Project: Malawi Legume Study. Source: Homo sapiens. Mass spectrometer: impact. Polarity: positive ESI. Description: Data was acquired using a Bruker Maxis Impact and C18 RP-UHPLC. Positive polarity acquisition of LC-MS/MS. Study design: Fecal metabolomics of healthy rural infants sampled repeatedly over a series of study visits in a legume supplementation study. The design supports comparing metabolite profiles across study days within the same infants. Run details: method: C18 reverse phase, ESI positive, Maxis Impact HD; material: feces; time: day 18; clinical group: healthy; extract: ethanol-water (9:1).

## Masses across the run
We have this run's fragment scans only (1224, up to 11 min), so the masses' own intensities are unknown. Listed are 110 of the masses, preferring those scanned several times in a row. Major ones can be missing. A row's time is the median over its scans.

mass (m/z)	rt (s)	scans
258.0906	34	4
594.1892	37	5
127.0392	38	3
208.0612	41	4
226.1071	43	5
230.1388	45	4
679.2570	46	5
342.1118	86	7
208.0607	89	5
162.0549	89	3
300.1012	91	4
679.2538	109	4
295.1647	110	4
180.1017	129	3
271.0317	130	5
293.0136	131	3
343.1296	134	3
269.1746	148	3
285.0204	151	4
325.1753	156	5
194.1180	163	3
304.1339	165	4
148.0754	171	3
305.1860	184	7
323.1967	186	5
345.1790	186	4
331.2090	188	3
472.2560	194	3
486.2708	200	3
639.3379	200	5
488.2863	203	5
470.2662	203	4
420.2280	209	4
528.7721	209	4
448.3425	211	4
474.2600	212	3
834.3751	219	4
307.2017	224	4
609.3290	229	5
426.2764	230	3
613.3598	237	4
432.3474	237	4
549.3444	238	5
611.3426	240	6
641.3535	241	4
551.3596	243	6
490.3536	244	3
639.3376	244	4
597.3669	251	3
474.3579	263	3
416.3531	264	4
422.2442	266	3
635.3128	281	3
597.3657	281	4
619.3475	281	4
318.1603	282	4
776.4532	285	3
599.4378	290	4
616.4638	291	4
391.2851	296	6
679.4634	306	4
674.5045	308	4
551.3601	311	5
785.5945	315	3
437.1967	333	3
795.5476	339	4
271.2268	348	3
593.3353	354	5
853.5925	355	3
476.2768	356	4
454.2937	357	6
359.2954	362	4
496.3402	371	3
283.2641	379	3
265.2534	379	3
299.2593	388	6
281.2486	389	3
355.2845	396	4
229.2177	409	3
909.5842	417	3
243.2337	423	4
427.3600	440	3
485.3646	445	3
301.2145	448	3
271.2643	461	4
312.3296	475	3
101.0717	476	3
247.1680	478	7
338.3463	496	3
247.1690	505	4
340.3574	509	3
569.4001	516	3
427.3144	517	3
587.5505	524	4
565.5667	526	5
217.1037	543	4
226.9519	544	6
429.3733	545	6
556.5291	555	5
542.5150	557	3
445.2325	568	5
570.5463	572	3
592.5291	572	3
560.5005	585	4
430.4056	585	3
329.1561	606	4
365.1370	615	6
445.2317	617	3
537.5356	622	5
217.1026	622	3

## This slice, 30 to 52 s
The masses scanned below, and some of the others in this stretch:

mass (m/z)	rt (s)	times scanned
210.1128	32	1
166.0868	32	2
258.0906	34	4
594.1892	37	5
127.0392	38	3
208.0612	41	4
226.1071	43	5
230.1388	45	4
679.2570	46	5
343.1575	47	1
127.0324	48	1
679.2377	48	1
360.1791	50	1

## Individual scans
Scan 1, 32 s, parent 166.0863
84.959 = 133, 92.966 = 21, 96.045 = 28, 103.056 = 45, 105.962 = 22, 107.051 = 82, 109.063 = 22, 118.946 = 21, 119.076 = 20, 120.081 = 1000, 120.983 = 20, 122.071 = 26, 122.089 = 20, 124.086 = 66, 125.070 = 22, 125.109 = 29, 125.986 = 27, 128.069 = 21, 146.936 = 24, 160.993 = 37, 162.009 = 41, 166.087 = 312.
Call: Ion formula C9H12NO2+; adduct and structure open.
Peaks: 166.087 precursor; 120.081 C8H10N+ (loss of CH2O2)

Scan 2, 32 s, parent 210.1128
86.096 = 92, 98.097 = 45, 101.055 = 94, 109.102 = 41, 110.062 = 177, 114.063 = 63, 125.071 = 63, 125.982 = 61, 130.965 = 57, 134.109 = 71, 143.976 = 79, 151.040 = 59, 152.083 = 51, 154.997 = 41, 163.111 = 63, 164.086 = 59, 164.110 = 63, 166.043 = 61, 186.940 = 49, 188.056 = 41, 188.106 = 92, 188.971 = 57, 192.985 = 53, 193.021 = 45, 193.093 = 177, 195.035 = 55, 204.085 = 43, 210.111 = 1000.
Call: Likely formula C11H15NO3 ([M+H]+, ion C11H16NO3+).

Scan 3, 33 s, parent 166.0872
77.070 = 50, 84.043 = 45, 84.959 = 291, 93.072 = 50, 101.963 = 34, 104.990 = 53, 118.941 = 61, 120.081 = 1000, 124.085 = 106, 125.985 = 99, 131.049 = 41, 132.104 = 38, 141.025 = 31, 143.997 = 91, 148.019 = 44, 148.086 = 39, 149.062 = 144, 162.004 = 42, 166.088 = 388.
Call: [M+H]+ of C9H11NO2, probably Phenylalanine, NC(Cc1ccccc1)C(=O)O. Likely class: Carboxylic acids and derivatives. This scan alone may not settle the call.
Peaks: 166.088 precursor; 131.049 C9H7O+ (loss of H2O + NH3); 120.081 C8H10N+ phenylalanine immonium; 84.043 C4H6NO+ (loss of C5H6O)
Chance of each structure for C9H11NO2 [M+H]+: Phenylalanine, NC(Cc1ccccc1)C(=O)O: 0.87; other: 0.13

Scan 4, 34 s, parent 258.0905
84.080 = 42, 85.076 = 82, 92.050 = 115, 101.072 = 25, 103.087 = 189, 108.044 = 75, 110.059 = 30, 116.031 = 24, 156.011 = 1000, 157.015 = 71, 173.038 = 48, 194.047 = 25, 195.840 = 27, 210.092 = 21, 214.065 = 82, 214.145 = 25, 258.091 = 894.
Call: Likely formula C10H15N3O3S ([M+H]+, ion C10H16N3O3S+). Likely class: Benzene and substituted derivatives.
Peaks: 258.091 precursor; 214.065 C8H12N3O2S+ (loss of C2H4O); 173.038 C6H9N2O2S+ (loss of C4H7NO); 156.011 C6H6NO2S+ (loss of C4H10N2O); 108.044 C6H6NO+ (loss of C4H10N2O2S); 103.087 C4H11N2O+ (loss of C6H5NO2S); 92.050 C6H6N+ (loss of C4H10N2O3S); 85.076 C4H9N2+ (loss of C6H7NO3S); 84.080 C5H10N+ (loss of C5H6N2O3S)

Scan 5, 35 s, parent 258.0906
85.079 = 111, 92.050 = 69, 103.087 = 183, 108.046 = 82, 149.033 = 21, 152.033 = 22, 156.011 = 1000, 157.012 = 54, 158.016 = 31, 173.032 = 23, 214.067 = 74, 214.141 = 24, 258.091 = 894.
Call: Likely formula C10H15N3O3S ([M+H]+, ion C10H16N3O3S+). Likely class: Benzene and substituted derivatives.
Peaks: 258.091 precursor; 156.011 C6H6NO2S+ (loss of C4H10N2O); 103.087 C4H11N2O+ (loss of C6H5NO2S); 92.050 C6H6N+ (loss of C4H10N2O3S)

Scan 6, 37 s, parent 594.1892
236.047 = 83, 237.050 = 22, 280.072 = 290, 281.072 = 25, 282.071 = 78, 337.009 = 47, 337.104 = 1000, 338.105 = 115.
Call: No formula scored well. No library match.

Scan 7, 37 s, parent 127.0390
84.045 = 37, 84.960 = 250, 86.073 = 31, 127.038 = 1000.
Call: Best ion formula, uncertain: C6H7O3+.

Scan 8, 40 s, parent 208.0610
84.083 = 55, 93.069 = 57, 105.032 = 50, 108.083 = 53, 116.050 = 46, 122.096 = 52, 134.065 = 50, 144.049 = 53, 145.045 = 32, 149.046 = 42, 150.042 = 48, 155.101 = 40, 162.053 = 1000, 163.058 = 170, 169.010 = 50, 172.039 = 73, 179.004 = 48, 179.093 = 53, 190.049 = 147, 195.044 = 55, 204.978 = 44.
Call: Ion formula C10H10NO4+; adduct and structure open. This scan alone may not settle the call.

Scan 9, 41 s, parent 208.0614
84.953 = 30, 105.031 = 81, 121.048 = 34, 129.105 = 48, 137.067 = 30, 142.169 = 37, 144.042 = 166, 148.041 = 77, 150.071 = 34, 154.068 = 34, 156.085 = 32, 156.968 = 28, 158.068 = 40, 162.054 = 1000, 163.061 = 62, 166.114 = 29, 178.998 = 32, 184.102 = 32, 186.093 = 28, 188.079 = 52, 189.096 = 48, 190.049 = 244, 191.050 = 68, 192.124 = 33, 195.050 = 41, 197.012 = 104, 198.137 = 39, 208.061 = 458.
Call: Likely formula C10H9NO4 ([M+H]+, ion C10H10NO4+). This scan alone may not settle the call.
Peaks: 208.061 precursor; 190.049 C10H8NO3+ (loss of H2O); 162.054 C9H8NO2+ (loss of CH2O2)

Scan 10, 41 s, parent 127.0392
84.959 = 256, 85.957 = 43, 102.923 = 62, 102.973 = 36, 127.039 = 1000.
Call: Best ion formula, uncertain: C6H7O3+.

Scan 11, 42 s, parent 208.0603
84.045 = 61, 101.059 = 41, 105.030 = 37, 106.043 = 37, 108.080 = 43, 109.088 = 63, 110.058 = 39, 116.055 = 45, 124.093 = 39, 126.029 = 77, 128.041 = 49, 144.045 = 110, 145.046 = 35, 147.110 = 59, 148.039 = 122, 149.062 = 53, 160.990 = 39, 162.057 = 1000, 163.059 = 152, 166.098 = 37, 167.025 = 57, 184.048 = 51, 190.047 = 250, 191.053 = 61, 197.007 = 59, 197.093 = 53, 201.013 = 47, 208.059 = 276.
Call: Best ion formula, uncertain: C10H10NO4+. This scan alone may not settle the call.

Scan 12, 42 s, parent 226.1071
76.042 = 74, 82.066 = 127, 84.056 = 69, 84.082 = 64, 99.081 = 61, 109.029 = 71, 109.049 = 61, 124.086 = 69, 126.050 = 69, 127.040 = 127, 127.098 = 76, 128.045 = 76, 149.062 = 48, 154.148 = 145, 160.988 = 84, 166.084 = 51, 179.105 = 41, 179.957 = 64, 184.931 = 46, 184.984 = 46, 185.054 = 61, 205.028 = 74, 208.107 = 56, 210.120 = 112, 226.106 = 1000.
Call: Best ion formula, uncertain: C11H16NO4+. This spectrum alone may not be enough to confirm it.

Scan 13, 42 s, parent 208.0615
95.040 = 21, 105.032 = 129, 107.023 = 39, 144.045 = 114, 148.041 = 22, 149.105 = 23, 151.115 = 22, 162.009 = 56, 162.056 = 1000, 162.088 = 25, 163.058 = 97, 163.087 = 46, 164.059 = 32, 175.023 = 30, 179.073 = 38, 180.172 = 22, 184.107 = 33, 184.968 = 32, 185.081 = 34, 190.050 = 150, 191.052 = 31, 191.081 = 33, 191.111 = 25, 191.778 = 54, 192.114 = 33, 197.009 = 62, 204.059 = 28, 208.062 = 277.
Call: Likely formula C10H9NO4 ([M+H]+, ion C10H10NO4+). This scan alone may not settle the call.
Peaks: 208.062 precursor; 190.050 C10H8NO3+ (loss of H2O); 162.056 C9H8NO2+ (loss of CH2O2); 144.045 C9H6NO+ (loss of CH2O2 + H2O)

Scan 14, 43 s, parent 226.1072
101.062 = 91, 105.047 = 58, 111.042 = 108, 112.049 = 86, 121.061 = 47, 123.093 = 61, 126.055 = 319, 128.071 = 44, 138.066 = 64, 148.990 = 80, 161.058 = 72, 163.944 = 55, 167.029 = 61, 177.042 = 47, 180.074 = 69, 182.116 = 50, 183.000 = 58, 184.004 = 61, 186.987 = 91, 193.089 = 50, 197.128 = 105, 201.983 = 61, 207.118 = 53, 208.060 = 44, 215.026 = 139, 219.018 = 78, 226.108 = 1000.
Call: Best ion formula, uncertain: C11H16NO4+.

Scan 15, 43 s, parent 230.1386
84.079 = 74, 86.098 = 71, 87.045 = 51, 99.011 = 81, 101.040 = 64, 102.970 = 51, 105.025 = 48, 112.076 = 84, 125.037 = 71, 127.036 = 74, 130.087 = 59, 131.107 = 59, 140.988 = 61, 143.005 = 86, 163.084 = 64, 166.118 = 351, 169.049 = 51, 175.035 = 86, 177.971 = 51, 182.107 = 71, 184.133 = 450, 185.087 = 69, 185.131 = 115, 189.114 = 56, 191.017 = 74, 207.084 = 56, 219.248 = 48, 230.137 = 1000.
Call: Likely formula C11H19NO4 ([M+H]+, ion C11H20NO4+).

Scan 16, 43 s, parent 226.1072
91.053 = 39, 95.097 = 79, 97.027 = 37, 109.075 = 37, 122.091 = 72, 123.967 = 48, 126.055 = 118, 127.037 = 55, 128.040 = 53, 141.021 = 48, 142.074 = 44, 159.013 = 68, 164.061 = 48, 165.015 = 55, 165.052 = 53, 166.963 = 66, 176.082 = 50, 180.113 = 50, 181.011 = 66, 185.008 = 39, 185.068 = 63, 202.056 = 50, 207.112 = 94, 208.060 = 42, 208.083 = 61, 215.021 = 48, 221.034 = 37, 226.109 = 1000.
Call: Best ion formula, uncertain: C11H16NO4+. This spectrum alone may not be enough to confirm it.

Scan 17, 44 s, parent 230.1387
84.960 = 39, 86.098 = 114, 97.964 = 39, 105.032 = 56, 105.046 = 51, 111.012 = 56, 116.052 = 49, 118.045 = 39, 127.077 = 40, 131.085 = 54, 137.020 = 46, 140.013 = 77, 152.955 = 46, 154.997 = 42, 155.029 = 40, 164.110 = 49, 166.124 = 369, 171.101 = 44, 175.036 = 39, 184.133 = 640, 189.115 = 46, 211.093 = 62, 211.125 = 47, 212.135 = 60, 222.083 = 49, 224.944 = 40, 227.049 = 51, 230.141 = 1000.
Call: Precursor loses CH2O2 to 184.133. No formula scored well. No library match.

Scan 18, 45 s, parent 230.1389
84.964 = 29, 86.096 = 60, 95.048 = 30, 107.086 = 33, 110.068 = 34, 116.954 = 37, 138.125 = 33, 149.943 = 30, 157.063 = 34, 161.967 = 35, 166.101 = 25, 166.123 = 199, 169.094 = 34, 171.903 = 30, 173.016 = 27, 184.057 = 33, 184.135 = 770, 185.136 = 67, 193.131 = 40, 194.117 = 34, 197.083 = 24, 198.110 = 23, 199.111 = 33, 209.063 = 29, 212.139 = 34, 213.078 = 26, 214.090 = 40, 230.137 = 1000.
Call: Likely formula C11H19NO4 ([M+H]+, ion C11H20NO4+). Likely class: Carboxylic acids and derivatives.
Peaks: 230.137 precursor; 194.117 C11H16NO2+ (loss of 2 H2O); 184.135 C10H18NO2+ (loss of CH2O2); 166.123 C10H16NO+ (loss of CH2O2 + H2O); 107.086 C8H11+ (loss of C3H9NO4); 86.096 C5H12N+ (loss of C6H8O4)

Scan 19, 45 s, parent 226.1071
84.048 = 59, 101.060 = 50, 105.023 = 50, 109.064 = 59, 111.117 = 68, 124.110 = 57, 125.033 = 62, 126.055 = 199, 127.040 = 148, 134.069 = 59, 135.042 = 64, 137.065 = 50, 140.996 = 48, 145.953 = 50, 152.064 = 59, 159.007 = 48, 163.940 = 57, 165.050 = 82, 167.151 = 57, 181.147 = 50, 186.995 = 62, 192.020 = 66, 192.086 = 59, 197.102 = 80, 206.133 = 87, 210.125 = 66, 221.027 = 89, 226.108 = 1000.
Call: Best ion formula, uncertain: C11H16NO4+.

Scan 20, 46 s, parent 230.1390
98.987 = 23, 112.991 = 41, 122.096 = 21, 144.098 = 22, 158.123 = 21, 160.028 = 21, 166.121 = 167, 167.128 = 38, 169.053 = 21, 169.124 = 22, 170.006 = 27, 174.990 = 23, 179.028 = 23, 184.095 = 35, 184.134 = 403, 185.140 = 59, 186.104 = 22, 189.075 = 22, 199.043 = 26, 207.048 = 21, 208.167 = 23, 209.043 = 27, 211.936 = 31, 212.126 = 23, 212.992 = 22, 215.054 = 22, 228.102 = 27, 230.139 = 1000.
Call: Likely formula C11H19NO4 ([M+H]+, ion C11H20NO4+). Likely class: Carboxylic acids and derivatives.
Peaks: 230.139 precursor; 184.134 C10H18NO2+ (loss of CH2O2); 122.096 C8H12N+ (loss of C3H8O4)

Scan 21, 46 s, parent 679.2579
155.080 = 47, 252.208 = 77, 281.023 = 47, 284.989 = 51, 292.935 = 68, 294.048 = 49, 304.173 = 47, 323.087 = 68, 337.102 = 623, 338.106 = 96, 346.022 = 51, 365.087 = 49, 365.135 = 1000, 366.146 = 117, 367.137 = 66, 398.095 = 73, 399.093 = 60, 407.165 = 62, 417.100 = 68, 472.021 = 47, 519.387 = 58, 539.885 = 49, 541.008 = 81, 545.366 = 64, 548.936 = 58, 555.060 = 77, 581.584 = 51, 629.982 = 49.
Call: Candidate ion formulas, none certain: C26H48O18P+, score 0.15; C31H44NaO15+, score 0.13. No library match.

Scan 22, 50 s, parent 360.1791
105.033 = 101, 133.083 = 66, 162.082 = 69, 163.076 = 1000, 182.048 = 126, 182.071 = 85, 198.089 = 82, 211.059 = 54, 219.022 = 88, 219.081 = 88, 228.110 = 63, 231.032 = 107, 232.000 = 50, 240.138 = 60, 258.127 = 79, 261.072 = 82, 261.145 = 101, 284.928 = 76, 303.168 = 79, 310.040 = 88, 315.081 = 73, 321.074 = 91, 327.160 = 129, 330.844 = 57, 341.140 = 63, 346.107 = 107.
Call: Tentatively Di(propylene glycol) dibenzoate, CC(COCC(C)OC(=O)c1ccccc1)OC(=O)c1ccccc1 or a related isomer (C20H22O5, [M+NH4]+). Likely class: Benzene and substituted derivatives. This scan alone may not settle the call.
Peaks: 258.127 C19H16N+; 240.138 C16H18NO+ (loss of C4H8O4); 211.059 C10H11O5+ (loss of C10H15N); 163.076 C10H11O2+ (loss of C10H15NO3); 105.033 C7H5O+
Chance of each structure for C20H22O5 [M+NH4]+: Di(propylene glycol) dibenzoate, CC(COCC(C)OC(=O)c1ccccc1)OC(=O)c1ccccc1: 0.42; 2-(2-benzoyloxypropoxy)propyl benzoate, CC(COC(=O)c1ccccc1)OCC(C)OC(=O)c1ccccc1: 0.14; 2-(1-benzoyloxypropan-2-yloxy)propyl benzoate, CC(COC(=O)c1ccccc1)OC(C)COC(=O)c1ccccc1: 0.09; 3-(3-benzoyloxypropoxy)propyl benzoate, O=C(OCCCOCCCOC(=O)c1ccccc1)c1ccccc1: 0.07; other: 0.28

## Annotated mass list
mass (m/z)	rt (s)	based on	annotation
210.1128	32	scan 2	probably C11H15NO3 [M+H]+
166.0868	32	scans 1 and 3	likely Phenylalanine, C9H11NO2 [M+H]+
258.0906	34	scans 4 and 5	probably C10H15N3O3S [M+H]+
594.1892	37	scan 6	unassigned
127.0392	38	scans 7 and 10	tentatively C6H7O3+
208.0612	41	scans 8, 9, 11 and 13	probably C10H9NO4 [M+H]+
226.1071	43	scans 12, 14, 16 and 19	tentatively C11H16NO4+
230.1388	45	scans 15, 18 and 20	probably C11H19NO4 [M+H]+
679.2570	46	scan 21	unassigned
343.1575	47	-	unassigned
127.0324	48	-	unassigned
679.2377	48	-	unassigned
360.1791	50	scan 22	tentatively Di(propylene glycol) dibenzoate or an isomer, C20H22O5 [M+NH4]+, usually a lab contaminant